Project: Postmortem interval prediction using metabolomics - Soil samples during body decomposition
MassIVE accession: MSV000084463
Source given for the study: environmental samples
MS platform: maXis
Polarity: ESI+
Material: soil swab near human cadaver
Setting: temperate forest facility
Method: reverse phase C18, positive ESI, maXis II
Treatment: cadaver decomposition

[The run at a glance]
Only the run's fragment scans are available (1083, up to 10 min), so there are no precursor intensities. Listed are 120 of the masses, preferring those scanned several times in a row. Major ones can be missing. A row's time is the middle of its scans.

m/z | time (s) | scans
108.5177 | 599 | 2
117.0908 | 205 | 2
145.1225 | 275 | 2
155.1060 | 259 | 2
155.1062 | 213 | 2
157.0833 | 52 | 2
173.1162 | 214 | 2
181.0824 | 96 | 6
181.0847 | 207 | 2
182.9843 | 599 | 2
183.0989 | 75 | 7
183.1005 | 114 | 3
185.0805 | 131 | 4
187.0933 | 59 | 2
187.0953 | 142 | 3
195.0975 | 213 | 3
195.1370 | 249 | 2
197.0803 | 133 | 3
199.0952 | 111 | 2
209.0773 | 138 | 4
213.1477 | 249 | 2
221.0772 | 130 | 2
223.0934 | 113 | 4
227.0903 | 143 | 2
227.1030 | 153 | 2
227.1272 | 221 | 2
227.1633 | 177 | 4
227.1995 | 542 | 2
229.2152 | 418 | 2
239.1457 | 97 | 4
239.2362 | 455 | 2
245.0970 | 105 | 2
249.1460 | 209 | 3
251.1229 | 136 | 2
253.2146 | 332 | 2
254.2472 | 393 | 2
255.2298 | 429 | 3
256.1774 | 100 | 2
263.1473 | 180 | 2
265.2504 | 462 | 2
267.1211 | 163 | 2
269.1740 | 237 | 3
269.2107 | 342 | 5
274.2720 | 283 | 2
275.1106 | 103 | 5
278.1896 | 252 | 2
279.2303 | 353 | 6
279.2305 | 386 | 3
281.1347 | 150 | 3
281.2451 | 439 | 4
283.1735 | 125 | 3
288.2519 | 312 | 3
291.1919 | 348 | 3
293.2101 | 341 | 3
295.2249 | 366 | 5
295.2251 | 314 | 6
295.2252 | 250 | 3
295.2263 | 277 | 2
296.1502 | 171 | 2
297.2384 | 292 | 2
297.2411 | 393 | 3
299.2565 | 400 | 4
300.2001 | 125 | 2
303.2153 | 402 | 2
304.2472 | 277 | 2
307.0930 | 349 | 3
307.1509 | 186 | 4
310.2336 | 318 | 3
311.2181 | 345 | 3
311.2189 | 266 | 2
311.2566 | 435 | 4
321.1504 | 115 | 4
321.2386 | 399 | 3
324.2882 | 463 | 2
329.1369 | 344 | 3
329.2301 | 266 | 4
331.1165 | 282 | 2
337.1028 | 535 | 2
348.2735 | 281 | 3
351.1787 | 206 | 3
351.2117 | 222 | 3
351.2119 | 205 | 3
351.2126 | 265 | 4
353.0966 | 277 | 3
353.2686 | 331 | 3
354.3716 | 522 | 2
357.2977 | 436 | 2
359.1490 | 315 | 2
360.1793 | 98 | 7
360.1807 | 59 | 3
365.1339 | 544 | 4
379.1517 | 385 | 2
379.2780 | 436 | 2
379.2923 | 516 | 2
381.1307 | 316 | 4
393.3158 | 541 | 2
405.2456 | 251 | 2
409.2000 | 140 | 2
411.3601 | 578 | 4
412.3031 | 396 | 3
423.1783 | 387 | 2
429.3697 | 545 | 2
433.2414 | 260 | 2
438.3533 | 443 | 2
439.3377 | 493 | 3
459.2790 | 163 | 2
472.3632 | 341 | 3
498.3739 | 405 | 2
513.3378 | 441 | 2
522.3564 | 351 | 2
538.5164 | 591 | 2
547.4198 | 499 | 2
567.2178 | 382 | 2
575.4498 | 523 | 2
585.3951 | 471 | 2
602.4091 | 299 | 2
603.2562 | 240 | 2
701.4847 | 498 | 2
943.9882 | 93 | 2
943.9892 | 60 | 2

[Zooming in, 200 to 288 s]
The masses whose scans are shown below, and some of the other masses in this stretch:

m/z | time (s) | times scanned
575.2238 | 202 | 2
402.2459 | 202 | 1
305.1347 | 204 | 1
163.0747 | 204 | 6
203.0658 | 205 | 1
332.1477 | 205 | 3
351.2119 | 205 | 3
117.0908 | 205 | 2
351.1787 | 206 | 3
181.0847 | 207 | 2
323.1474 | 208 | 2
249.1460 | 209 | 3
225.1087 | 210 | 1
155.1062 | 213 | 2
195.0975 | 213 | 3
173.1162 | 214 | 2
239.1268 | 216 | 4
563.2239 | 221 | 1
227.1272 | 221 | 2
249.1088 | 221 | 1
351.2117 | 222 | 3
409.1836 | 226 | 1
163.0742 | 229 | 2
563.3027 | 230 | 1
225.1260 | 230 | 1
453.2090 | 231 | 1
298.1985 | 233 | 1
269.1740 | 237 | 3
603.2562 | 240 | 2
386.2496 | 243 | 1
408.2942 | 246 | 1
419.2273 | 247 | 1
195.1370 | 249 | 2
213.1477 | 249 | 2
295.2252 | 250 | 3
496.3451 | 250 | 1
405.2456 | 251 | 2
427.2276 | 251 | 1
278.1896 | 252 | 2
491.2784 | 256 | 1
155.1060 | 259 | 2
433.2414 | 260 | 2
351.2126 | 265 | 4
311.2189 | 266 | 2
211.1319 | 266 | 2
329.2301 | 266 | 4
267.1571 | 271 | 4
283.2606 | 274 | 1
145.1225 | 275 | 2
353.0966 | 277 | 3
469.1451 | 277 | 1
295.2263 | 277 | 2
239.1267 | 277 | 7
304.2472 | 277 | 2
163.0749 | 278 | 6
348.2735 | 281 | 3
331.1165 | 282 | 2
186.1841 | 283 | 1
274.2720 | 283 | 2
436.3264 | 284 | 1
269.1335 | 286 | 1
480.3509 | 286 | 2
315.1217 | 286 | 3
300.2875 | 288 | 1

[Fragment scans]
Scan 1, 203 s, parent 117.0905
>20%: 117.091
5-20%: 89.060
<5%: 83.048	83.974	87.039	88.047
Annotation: Ion C6H13O2+, likely [M+H]+ of C6H12O2; structure open.
Peaks: m/z 117.091 precursor; m/z 89.060 C4H9O2+; m/z 83.048 C5H7O+

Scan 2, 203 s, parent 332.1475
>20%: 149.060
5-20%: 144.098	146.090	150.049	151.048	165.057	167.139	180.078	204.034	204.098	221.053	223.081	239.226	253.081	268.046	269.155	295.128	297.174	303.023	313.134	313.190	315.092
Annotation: Best ion formula, uncertain: C18H22NO5+. This scan alone may not settle the call.
Peaks: m/z 149.060 C9H9O2+
Chance of each structure for C18H18O5 [M+NH4]+: 27% Diethylene glycol dibenzoate, O=C(OCCOCCOC(=O)c1ccccc1)c1ccccc1; 73% something else

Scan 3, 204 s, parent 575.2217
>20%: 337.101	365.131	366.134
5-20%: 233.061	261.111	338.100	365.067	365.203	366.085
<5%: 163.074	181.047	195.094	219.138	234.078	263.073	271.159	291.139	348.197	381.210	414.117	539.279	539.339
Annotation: Best ion formula, uncertain: C31H36NaO9+. This scan alone may not settle the call. Some main peaks are unassigned, so the spectrum may be mixed.

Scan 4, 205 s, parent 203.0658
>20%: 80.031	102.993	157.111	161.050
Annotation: Best ion formula, uncertain: C10H12NaO3+. This ion alone may not settle the call.

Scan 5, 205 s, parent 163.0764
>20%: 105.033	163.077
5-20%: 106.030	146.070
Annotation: Best ion formula, uncertain: C10H11O2+.
Peaks: m/z 163.077 precursor; m/z 105.033 C7H5O+

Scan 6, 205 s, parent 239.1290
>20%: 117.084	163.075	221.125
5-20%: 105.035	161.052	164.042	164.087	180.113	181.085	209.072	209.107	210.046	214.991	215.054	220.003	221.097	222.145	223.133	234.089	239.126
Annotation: Best ion formula, uncertain: C13H19O4+. This scan alone may not settle the call.

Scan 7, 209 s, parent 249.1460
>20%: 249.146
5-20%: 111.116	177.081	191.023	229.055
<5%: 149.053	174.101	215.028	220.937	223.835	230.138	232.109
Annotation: Best ion formula, uncertain: C13H22NaO3+. This ion alone may not settle the call.

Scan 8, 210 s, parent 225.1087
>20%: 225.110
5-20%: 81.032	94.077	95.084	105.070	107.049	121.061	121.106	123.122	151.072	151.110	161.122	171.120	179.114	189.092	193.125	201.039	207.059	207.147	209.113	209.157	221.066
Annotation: Composition C12H17O4+; not identified further. This scan alone may not settle the call.

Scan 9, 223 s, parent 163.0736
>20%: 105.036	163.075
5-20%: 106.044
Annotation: Composition C10H11O2+; not identified further. This scan alone may not settle the call.

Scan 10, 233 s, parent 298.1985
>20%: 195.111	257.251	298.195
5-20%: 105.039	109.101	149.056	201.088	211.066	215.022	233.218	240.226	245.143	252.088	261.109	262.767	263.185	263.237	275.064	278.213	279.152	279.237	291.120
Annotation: Not annotated.

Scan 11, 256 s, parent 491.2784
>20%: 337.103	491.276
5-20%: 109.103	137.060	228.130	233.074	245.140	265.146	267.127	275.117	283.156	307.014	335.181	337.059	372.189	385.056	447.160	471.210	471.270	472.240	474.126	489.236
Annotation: Losses from the precursor: HF to 471.270. Fragments with one fitting formula: 109.103 C8H13+.

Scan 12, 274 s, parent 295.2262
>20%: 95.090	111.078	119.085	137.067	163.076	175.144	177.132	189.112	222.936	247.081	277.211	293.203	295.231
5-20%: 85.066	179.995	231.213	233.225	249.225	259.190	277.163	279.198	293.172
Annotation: Best ion formula, uncertain: C18H31O3+. Some main peaks are unassigned, so the spectrum may be mixed.

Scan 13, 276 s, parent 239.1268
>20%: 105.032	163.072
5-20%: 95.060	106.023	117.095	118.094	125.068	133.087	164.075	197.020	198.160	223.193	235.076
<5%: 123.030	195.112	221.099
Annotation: Composition C13H19O4+; not identified further. This scan alone may not settle the call. Some main peaks are unassigned, so the spectrum may be mixed.

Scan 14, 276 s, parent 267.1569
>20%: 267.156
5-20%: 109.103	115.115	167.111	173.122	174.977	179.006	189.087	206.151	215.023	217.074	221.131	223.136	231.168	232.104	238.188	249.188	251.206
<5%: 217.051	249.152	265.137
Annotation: Best ion formula, uncertain: C15H23O4+. This scan alone may not settle the call.

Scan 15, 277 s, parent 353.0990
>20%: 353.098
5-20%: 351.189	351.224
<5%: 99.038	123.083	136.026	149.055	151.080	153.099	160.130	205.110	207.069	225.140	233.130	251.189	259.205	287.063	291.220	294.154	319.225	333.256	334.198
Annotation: Composition C18H18NaO6+; not identified further. This ion alone may not settle the call.

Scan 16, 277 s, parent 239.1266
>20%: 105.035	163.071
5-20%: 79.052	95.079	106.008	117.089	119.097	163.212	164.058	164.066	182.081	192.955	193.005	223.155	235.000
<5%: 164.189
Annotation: Composition C13H19O4+; not identified further. This scan alone may not settle the call. Some main peaks are unassigned, so the spectrum may be mixed.

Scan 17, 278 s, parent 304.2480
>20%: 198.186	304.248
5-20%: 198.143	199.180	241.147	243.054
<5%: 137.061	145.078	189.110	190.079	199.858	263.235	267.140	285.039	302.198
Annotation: Ion C16H34NO4+, likely [M+H]+ of C16H33NO4; structure open. This scan alone may not settle the call.
Peaks: m/z 304.248 precursor; m/z 198.186 C12H24NO+; m/z 137.061 C8H9O2+
Chance of each structure for C16H33NO4 [M+H]+: 21% CCCCCCCCCC(=O)NCCOCCOCCO (in silico); 79% something else

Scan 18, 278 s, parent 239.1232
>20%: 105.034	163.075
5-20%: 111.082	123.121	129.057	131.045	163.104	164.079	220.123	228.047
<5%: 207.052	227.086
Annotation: Best ion formula, uncertain: C11H20NaO4+. This scan alone may not settle the call.

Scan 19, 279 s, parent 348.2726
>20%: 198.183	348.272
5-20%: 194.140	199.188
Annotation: Ion C18H38NO5+, likely [M+H]+ of C18H37NO5; structure open.
Peaks: m/z 348.272 precursor; m/z 198.183 C12H24NO+; m/z 194.140 C8H20NO4+
Chance of each structure for C18H37NO5 [M+H]+: 23% CCCCCCCCCC(=O)NCCOCCOCCOCCO (in silico); 77% something else

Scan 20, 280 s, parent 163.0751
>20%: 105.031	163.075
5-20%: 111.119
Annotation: Composition C10H11O2+; not identified further. This scan alone may not settle the call.

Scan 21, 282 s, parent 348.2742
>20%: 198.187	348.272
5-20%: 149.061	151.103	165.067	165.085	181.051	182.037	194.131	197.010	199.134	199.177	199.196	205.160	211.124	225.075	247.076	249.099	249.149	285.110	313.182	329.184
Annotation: Ion C18H38NO5+, likely [M+H]+ of C18H37NO5; structure open. This scan alone may not settle the call.
Peaks: m/z 348.272 precursor; m/z 198.187 C12H24NO+; m/z 149.061 C9H9O2+
Chance of each structure for C18H37NO5 [M+H]+: 21% CCCCCCCCCC(=O)NCCOCCOCCOCCO (in silico); 79% something else

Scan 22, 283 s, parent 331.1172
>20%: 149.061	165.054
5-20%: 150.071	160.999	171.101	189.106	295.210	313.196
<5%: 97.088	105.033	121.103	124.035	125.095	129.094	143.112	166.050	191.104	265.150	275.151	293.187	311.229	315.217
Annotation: Best ion formula, uncertain: C18H19O6+.
Peaks: m/z 165.054 C9H9O3+; m/z 149.061 C9H9O2+; m/z 125.095 C8H13O+; m/z 105.033 C7H5O+

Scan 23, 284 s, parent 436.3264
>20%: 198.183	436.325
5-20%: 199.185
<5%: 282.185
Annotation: Ion C22H46NO7+, likely [M+H]+ of C22H45NO7; structure open.
Peaks: m/z 436.325 precursor; m/z 198.183 C12H24NO+
Chance of each structure for C22H45NO7 [M+H]+: 23% CCCCCCCCCC(=O)NCCOCCOCCOCCOCCOCCO (in silico); 77% something else

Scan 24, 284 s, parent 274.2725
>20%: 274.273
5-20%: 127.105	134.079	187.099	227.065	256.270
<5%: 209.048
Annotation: Composition C16H36NO2+; not identified further. This scan alone may not settle the call.

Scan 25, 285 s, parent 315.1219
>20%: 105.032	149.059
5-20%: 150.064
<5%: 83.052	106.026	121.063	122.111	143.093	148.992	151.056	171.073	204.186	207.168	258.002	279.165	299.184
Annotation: [M+H]+ of C18H18O5, probably Diethylene glycol dibenzoate, O=C(OCCOCCOC(=O)c1ccccc1)c1ccccc1. This scan alone may not settle the call.
Peaks: m/z 149.059 C9H9O2+; m/z 105.032 C7H5O+ benzoyl
Chance of each structure for C18H18O5 [M+H]+: 83% Diethylene glycol dibenzoate, O=C(OCCOCCOC(=O)c1ccccc1)c1ccccc1; 17% something else

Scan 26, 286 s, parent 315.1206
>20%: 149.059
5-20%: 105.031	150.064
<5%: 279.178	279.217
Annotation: [M+H]+ of C18H18O5, probably Diethylene glycol dibenzoate, O=C(OCCOCCOC(=O)c1ccccc1)c1ccccc1. This scan alone may not settle the call.
Peaks: m/z 149.059 C9H9O2+
Chance of each structure for C18H18O5 [M+H]+: 83% Diethylene glycol dibenzoate, O=C(OCCOCCOC(=O)c1ccccc1)c1ccccc1; 17% something else

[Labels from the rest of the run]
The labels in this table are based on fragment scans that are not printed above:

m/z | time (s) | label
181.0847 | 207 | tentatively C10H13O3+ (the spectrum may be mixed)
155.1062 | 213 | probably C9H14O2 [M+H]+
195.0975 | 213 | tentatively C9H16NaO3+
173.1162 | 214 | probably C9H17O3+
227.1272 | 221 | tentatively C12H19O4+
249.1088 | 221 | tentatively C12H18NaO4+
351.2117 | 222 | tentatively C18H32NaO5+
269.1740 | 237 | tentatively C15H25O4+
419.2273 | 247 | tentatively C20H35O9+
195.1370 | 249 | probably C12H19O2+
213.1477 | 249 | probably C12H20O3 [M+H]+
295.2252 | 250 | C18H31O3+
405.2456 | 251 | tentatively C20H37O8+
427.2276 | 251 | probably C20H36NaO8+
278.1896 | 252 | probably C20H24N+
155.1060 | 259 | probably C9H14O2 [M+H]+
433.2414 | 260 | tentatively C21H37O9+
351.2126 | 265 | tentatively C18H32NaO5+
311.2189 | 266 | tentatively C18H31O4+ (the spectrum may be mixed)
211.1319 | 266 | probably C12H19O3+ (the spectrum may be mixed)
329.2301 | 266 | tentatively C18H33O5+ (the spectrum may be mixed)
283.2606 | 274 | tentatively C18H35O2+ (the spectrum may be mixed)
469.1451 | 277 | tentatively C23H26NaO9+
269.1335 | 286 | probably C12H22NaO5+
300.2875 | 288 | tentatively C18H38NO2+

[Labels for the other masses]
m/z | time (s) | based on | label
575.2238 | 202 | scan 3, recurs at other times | tentatively C31H36NaO9+ (the spectrum may be mixed) (perhaps background, or a peak's tail)
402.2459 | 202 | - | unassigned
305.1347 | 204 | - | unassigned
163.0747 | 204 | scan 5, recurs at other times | tentatively C10H11O2+ (perhaps background, or a peak's tail)
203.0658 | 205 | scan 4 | tentatively C10H12NaO3+
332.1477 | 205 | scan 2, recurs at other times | tentatively C18H22NO5+ (perhaps background, or a peak's tail)
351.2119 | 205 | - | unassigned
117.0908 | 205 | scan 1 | probably C6H12O2 [M+H]+
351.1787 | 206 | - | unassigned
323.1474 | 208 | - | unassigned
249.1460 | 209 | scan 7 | tentatively C13H22NaO3+
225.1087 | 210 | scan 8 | probably C12H17O4+
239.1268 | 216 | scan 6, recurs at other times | tentatively C13H19O4+ (perhaps background, or a peak's tail)
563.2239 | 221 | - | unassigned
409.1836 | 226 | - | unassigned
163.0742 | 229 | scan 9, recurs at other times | probably C10H11O2+ (perhaps background, or a peak's tail)
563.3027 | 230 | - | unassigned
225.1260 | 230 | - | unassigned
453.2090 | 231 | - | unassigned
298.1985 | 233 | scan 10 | unassigned
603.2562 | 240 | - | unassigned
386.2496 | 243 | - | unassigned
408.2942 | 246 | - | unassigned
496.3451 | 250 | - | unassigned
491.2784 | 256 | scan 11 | unassigned
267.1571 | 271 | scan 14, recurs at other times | tentatively C15H23O4+ (perhaps background, or a peak's tail)
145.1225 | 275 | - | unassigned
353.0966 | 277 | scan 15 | probably C18H18NaO6+
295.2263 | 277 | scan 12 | tentatively C18H31O3+ (the spectrum may be mixed)
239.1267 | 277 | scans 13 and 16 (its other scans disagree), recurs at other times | probably C13H19O4+ (the spectrum may be mixed) (perhaps background, or a peak's tail)
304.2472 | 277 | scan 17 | probably C16H33NO4 [M+H]+, in a PEG-type series, so probably a contaminant
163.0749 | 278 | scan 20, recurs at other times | probably C10H11O2+ (perhaps background, or a peak's tail)
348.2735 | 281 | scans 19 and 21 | probably C18H37NO5 [M+H]+, in a PEG-type series, so probably a contaminant
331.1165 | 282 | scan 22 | tentatively C18H19O6+
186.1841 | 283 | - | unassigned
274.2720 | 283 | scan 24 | probably C16H36NO2+
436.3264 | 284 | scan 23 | probably C22H45NO7 [M+H]+, in a PEG-type series, so probably a contaminant
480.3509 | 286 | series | likely an ethoxylated polymer, one of a series with steps of C2H4O
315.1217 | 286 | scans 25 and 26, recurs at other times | likely Diethylene glycol dibenzoate, C18H18O5 [M+H]+, usually a lab contaminant (perhaps background, or a peak's tail)